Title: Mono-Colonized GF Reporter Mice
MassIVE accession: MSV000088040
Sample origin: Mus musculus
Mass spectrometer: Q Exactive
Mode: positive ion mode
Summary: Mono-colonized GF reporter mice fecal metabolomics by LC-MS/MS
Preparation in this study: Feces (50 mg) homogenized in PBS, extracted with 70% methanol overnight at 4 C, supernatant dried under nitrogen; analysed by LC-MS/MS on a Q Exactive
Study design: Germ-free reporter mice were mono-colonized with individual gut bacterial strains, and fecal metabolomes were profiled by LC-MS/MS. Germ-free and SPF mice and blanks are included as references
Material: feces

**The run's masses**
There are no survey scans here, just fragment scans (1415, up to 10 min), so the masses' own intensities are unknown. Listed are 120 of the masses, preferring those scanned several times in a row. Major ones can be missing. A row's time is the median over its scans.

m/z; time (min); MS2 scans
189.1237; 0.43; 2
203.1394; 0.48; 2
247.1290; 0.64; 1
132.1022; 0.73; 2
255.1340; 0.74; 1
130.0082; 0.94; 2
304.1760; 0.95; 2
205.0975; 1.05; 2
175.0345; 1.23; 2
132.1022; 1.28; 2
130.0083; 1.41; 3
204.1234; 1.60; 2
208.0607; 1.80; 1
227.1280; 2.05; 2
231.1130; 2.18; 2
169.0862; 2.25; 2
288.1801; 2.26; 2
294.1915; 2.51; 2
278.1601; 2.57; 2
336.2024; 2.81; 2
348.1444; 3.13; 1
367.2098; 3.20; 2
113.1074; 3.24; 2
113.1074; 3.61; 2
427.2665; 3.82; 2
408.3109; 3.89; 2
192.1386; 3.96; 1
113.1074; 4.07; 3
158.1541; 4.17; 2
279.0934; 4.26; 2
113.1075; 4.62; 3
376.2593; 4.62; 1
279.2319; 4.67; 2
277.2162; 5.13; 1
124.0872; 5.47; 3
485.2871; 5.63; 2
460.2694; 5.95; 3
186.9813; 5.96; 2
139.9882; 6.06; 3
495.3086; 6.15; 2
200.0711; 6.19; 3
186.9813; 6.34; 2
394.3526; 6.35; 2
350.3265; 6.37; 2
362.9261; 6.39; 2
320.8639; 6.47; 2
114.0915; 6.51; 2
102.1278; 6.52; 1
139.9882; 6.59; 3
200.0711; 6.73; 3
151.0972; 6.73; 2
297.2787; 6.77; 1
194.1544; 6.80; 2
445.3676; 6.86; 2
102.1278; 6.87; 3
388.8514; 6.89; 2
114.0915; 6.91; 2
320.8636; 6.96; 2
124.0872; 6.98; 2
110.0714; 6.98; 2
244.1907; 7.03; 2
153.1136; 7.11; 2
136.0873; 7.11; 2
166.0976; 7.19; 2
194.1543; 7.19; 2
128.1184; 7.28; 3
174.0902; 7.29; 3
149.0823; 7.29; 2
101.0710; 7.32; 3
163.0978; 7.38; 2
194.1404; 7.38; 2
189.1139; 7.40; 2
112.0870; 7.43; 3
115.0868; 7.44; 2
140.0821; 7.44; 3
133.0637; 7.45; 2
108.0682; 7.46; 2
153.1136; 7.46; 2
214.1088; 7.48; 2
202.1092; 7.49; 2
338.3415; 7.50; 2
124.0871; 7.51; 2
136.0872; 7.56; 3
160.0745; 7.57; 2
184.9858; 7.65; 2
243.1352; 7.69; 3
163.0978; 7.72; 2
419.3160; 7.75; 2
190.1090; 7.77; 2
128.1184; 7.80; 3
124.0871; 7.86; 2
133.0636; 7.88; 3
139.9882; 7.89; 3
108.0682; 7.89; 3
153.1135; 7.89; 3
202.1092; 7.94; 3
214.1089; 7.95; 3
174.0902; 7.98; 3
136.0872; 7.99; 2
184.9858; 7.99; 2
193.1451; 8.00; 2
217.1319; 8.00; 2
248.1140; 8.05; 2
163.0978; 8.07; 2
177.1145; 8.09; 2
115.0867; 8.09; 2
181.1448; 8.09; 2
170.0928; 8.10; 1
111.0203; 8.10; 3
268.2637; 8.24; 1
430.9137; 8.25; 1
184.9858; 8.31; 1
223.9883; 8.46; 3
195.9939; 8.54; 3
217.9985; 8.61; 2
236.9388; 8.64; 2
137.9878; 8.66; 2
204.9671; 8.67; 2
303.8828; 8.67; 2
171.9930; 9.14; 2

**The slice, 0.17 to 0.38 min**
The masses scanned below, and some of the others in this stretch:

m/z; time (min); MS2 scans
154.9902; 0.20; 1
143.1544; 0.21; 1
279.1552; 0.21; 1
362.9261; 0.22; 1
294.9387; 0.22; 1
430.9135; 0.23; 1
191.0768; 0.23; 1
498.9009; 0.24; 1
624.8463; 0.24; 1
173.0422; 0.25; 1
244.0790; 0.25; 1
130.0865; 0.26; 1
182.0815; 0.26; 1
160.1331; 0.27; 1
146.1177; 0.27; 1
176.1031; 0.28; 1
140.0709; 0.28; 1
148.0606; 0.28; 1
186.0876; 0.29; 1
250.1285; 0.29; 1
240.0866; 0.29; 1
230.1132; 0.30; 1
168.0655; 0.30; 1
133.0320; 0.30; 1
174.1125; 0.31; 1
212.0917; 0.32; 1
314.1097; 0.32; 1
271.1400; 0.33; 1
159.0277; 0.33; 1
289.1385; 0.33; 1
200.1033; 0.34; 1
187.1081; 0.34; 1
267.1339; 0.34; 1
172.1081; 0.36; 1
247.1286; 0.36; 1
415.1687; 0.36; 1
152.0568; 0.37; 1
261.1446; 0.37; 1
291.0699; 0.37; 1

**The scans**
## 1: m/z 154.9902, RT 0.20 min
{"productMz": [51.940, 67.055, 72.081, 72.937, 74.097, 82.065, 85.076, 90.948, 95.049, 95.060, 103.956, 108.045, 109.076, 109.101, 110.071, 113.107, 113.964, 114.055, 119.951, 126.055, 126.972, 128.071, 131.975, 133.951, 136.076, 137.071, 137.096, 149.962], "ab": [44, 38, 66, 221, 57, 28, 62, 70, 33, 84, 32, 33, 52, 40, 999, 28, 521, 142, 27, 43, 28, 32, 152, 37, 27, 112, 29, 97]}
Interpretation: Reads as inorganic or metal-containing ion. Confidence 0.80.

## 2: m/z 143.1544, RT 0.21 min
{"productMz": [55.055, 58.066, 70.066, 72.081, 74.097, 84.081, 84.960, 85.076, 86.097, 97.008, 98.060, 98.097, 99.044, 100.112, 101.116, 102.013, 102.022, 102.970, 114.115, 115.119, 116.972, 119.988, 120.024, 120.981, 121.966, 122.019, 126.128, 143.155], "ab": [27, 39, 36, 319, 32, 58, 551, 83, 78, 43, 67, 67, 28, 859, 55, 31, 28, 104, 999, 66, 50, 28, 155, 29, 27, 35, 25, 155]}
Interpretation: Likely formula C8H18N2 ([M+H]+, ion C8H19N2+). Confidence 0.82.
Annotated peaks: 72.081 = C4H10N+ (C4H9N lost); 84.081 = C5H10N+ (C3H9N lost); 85.076 = C4H9N2+ (C4H10 lost); 86.097 = C5H12N+ (C3H7N lost); 98.097 = C6H12N+ (C2H7N lost); 100.112 = C6H14N+ (C2H5N lost); 143.155 = precursor

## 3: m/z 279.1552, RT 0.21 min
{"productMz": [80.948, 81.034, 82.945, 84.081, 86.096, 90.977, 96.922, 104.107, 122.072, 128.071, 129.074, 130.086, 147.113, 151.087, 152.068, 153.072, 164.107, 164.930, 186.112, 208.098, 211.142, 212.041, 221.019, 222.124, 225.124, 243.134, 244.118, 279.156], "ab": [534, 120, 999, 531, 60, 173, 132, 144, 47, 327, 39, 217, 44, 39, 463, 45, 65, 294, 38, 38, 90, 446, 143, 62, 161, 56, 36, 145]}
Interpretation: Ion formula probably C11H23N2O6+. This spectrum alone may not be enough to confirm it. Much of the strong signal is not assigned to this ion.

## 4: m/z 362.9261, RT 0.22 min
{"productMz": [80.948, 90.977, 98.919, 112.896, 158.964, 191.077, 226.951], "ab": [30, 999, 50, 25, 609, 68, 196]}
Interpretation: Reads as salt cluster ion. Confidence 0.94.

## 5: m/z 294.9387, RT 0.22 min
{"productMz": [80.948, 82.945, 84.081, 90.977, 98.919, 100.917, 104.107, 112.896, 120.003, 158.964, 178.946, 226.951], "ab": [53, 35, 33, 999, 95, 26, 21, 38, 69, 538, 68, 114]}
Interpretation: Reads as salt cluster ion. Confidence 0.80.

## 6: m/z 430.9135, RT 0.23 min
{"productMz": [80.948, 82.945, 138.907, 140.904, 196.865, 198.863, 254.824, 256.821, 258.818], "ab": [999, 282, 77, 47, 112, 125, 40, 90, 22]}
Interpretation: Reads as salt cluster ion. Confidence 0.80.

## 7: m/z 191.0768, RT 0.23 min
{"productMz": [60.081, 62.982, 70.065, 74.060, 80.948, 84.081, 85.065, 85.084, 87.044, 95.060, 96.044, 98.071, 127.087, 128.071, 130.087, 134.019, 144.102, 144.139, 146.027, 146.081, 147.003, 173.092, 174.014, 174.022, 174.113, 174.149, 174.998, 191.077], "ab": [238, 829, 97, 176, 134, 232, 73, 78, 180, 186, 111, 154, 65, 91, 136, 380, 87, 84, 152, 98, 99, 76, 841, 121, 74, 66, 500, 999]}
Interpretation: Not annotated.

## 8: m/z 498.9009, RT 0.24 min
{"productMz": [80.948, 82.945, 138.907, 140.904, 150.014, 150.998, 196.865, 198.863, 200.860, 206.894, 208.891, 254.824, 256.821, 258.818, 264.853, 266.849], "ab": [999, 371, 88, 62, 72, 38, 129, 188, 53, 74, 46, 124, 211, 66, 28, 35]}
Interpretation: Reads as salt cluster ion. Confidence 0.80.

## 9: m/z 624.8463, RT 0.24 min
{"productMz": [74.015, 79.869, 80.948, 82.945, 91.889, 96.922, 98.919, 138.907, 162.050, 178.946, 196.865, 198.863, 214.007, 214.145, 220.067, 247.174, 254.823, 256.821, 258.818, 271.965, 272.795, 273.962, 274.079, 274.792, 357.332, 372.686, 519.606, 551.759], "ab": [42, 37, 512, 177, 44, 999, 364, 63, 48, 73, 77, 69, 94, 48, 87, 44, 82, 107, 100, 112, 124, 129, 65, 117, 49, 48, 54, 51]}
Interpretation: Reads as inorganic or metal-containing ion. Confidence 0.80.

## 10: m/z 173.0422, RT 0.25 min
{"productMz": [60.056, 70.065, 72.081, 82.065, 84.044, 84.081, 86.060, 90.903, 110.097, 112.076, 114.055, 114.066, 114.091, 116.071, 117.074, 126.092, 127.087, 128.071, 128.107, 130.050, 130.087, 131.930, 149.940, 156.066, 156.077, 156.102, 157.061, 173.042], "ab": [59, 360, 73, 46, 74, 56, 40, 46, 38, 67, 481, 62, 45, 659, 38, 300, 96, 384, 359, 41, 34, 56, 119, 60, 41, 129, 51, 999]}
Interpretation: No confident match or formula.

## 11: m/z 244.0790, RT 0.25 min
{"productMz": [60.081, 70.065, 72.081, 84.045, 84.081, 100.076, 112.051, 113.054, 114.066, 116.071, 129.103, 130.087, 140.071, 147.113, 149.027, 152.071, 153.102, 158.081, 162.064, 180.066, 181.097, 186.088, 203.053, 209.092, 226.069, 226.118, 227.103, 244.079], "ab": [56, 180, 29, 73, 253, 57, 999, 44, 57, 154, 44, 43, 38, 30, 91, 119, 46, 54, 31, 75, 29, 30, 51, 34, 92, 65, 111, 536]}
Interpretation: Composition C8H15NNaO6+; not identified further. This ion alone may not settle the call.

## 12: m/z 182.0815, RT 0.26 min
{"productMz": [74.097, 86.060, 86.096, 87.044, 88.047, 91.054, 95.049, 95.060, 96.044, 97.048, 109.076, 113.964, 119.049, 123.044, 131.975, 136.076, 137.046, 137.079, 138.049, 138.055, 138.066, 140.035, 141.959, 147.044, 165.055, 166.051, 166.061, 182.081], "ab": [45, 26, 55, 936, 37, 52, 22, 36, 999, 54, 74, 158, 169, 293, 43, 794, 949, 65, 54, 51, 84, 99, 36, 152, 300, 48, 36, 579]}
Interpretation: Tentatively Tyrosine, NC(Cc1ccc(O)cc1)C(=O)O or a related isomer (C9H11NO3, [M+H]+). Confidence 0.61.
Annotated peaks: 87.044 = C4H7O2+ (C5H5NO lost); 91.054 = C7H7+ (C2H5NO3 lost); 96.044 = C5H6NO+ (C4H6O2 lost); 119.049 = C8H7O+ (CH5NO2 lost); 123.044 = C7H7O2+ (C2H5NO lost); 136.076 = C8H10NO+ (CH2O2 lost); 138.055 = C7H8NO2+ (C2H4O lost); 140.035 = C6H6NO3+ (C3H6 lost); 147.044 = C9H7O2+ (H2O + NH3 lost); 165.055 = C9H9O3+ (NH3 lost); 166.051 = C8H8NO3+ (CH4 lost); 182.081 = precursor
Possible structures for C9H11NO3 [M+H]+ (probability): Tyrosine, NC(Cc1ccc(O)cc1)C(=O)O (48%); other (52%)

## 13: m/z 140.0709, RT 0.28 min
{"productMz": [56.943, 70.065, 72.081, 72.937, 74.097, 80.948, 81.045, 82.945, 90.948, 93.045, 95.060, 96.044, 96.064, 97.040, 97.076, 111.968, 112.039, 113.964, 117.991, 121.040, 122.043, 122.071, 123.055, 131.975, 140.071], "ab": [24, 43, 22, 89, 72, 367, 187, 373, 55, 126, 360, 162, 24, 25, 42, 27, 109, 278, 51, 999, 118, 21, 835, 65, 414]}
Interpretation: Neutral losses: C2H4 to 112.039. Low-mass fragments fit 112.039 C5H6NO2+, 96.044 C5H6NO+, 95.060 C5H7N2+, 93.045 C5H5N2+, 81.045 C4H5N2+, 74.097 C4H12N+.

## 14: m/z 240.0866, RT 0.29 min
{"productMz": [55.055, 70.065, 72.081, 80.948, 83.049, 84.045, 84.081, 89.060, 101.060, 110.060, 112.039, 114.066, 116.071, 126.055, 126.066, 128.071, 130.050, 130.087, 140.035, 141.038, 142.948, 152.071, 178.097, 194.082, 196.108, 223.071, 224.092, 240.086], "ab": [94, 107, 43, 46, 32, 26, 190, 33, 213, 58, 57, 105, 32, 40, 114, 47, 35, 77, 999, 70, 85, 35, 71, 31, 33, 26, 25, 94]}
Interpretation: Ion formula probably C11H14NO5+. Confidence 0.55.
Annotated peaks: 55.055 = C4H7+ (C7H7NO5 lost); 70.065 = C4H8N+ (C7H6O5 lost); 72.081 = C4H10N+ (C7H4O5 lost); 84.081 = C5H10N+ (C6H4O5 lost); 101.060 = C5H9O2+ (C6H5NO3 lost); 110.060 = C6H8NO+ (C5H6O4 lost); 112.039 = C5H6NO2+ (C6H8O3 lost); 126.055 = C6H8NO2+ (C5H6O3 lost); 128.071 = C6H10NO2+ (C5H4O3 lost); 140.035 = C6H6NO3+ (C5H8O2 lost); 240.086 = precursor

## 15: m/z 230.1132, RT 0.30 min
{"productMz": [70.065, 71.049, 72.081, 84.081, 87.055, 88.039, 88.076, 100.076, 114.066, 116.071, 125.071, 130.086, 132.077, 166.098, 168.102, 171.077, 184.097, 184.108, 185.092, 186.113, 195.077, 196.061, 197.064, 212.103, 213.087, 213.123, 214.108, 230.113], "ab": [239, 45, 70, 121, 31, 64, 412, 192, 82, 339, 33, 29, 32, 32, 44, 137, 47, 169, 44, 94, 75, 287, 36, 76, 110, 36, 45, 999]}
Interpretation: Likely formula C9H15N3O4 ([M+H]+, ion C9H16N3O4+). Confidence 0.87.
Annotated peaks: 70.065 = C4H8N+ (C5H8N2O4 lost); 71.049 = C4H7O+ (C5H9N3O3 lost); 72.081 = C4H10N+ (C5H6N2O4 lost); 84.081 = C5H10N+ (C4H6N2O4 lost); 87.055 = C3H7N2O+ (C6H9NO3 lost); 88.039 = C3H6NO2+ (C6H10N2O2 lost); 88.076 = C4H10NO+ (C5H6N2O3 lost); 100.076 = C5H10NO+ (C4H6N2O3 lost); 114.066 = C4H8N3O+ (C5H8O3 lost); 116.071 = C5H10NO2+ (C4H6N2O2 lost); 125.071 = C6H9N2O+ (C3H7NO3 lost); 130.086 = C6H12NO2+ (C3H4N2O2 lost); 132.077 = C4H10N3O2+ (C5H6O2 lost); 166.098 = C8H12N3O+ (CH2O2 + H2O lost); 171.077 = C7H11N2O3+ (C2H5NO lost); 184.108 = C8H14N3O2+ (CH2O2 lost); 185.092 = C8H13N2O3+ (CH3NO lost); 195.077 = C9H11N2O3+ (H2O + NH3 lost); 212.103 = C9H14N3O3+ (H2O lost); 213.087 = C9H13N2O4+ (NH3 lost); 230.113 = precursor
Possible structures for C9H15N3O4 [M+H]+ (probability): asparagylproline, NC(=O)CC(N)C(=O)N1CCCC1C(=O)O (48%); other (52%)

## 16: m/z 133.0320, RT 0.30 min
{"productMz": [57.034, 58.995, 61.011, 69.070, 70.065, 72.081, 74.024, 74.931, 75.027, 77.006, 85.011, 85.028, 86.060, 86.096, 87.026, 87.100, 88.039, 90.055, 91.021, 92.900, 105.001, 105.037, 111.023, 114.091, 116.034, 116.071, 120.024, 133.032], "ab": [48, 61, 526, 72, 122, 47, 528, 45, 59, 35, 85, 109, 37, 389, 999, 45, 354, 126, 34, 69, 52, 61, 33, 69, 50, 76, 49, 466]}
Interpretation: Neutral losses: CH2O2 to 87.026, CH4S to 85.028. Low-mass fragments fit 85.028 C4H5O2+, 69.070 C5H9+.

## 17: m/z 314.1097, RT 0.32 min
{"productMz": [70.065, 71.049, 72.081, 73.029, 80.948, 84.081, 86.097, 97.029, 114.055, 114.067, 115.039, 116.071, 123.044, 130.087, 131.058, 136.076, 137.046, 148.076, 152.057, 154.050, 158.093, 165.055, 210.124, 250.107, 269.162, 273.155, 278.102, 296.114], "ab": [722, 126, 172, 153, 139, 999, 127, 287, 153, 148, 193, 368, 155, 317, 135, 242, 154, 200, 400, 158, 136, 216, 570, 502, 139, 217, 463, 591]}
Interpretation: Neutral losses: C6H10O5 to 152.057. Low-mass fragments fit 158.093 C6H12N3O2+, 154.050 C7H8NO3+, 137.046 C5H5N4O+, 136.076 C8H10NO+, 130.087 C6H12NO2+, 123.044 C7H7O2+, 116.071 C5H10NO2+, 115.039 C5H7O3+, 114.067 C4H8N3O+, 114.055 C5H8NO2+, 97.029 C5H5O2+, 86.097 C5H12N+, 84.081 C5H10N+, 73.029 C3H5O2+, 72.081 C4H10N+, 71.049 C4H7O+, 70.065 C4H8N+. Often a marker: 136.076 (tyrosine immonium), 84.081 (lysine or pipecolate immonium), 70.065 (proline immonium); isomers are possible.

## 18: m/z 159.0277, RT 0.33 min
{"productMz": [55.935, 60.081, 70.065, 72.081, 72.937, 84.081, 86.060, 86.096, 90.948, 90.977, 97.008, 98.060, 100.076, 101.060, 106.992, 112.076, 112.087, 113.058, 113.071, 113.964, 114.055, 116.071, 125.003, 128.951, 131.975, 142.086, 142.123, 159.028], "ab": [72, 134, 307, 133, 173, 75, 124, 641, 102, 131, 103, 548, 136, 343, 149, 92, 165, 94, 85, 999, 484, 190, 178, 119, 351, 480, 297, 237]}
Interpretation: Ion formula probably C5H4N4NaO+. This ion alone may not settle the call. Much of the strong signal is not assigned to this ion.

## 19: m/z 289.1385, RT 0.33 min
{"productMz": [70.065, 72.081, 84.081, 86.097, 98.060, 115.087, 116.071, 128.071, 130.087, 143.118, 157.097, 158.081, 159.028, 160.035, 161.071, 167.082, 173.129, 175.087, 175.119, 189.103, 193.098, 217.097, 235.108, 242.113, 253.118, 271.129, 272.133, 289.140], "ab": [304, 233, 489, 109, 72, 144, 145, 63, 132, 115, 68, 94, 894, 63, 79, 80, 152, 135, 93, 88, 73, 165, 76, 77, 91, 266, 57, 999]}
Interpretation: Ion formula probably C12H21N2O6+. A better scan would help confirm this. Confidence 0.57.
Annotated peaks: 70.065 = C4H8N+; 72.081 = C4H10N+; 84.081 = C5H10N+; 86.097 = C5H12N+; 98.060 = C5H8NO+ (C7H13NO5 lost); 115.087 = C5H11N2O+ (C7H10O5 lost); 116.071 = C5H10NO2+ (C7H11NO4 lost); 128.071 = C6H10NO2+ (C6H11NO4 lost); 130.087 = C6H12NO2+ (C6H9NO4 lost); 143.118 = C7H15N2O+ (C5H6O5 lost); 157.097 = C7H13N2O2+ (C5H8O4 lost); 158.081 = C7H12NO3+ (C5H9NO3 lost); 161.071 = C9H9N2O+; 167.082 = C8H11N2O2+ (C4H10O4 lost); 173.129 = C8H17N2O2+ (C4H4O4 lost); 175.087 = C10H11N2O+; 189.103 = C11H13N2O+; 193.098 = C10H13N2O2+; 217.097 = C12H13N2O2+; 235.108 = C12H15N2O3+ (3 H2O lost); 253.118 = C12H17N2O4+ (2 H2O lost); 271.129 = C12H19N2O5+ (H2O lost); 289.140 = precursor

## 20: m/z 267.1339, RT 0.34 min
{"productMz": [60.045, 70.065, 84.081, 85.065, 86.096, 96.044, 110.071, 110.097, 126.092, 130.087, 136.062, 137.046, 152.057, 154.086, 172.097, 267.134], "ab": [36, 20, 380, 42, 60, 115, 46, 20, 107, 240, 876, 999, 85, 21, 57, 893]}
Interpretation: Composition C13H19N2O4+; not identified further. A better scan would help confirm this.

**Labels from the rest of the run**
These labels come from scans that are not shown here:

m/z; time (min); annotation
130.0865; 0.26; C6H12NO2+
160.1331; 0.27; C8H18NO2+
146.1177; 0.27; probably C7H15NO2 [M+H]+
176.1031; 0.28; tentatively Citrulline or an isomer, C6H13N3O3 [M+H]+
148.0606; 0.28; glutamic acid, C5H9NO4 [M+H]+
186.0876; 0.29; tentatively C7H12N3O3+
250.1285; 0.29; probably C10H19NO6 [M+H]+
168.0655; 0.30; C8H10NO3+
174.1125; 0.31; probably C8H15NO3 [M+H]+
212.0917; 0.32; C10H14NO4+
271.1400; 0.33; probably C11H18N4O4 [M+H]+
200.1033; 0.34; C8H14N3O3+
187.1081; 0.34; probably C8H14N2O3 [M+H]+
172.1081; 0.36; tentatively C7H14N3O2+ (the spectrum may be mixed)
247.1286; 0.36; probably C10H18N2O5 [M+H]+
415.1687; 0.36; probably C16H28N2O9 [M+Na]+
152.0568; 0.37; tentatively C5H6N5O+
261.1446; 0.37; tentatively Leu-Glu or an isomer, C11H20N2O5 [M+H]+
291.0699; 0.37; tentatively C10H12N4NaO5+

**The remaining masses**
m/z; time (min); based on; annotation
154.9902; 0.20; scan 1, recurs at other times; probably an inorganic or metal-containing ion (perhaps background, or a peak's tail)
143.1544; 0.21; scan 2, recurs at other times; probably C8H18N2 [M+H]+ (perhaps background, or a peak's tail)
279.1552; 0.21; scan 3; tentatively C11H23N2O6+ (the spectrum may be mixed)
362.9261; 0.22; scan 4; probably a salt cluster ion
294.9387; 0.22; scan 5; probably a salt cluster ion
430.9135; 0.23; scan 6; probably a salt cluster ion
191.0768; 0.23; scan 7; unknown
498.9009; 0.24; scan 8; probably a salt cluster ion
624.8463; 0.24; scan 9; probably an inorganic or metal-containing ion
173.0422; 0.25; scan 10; unknown
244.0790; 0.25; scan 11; probably C8H15NNaO6+
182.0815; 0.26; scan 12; tentatively Tyrosine or an isomer, C9H11NO3 [M+H]+
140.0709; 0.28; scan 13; unknown
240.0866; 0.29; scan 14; tentatively C11H14NO5+
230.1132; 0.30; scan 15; probably C9H15N3O4 [M+H]+
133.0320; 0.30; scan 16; unknown
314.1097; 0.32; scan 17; unknown
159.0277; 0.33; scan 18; tentatively C5H4N4NaO+ (the spectrum may be mixed)
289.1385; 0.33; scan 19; tentatively C12H21N2O6+
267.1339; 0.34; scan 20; probably C13H19N2O4+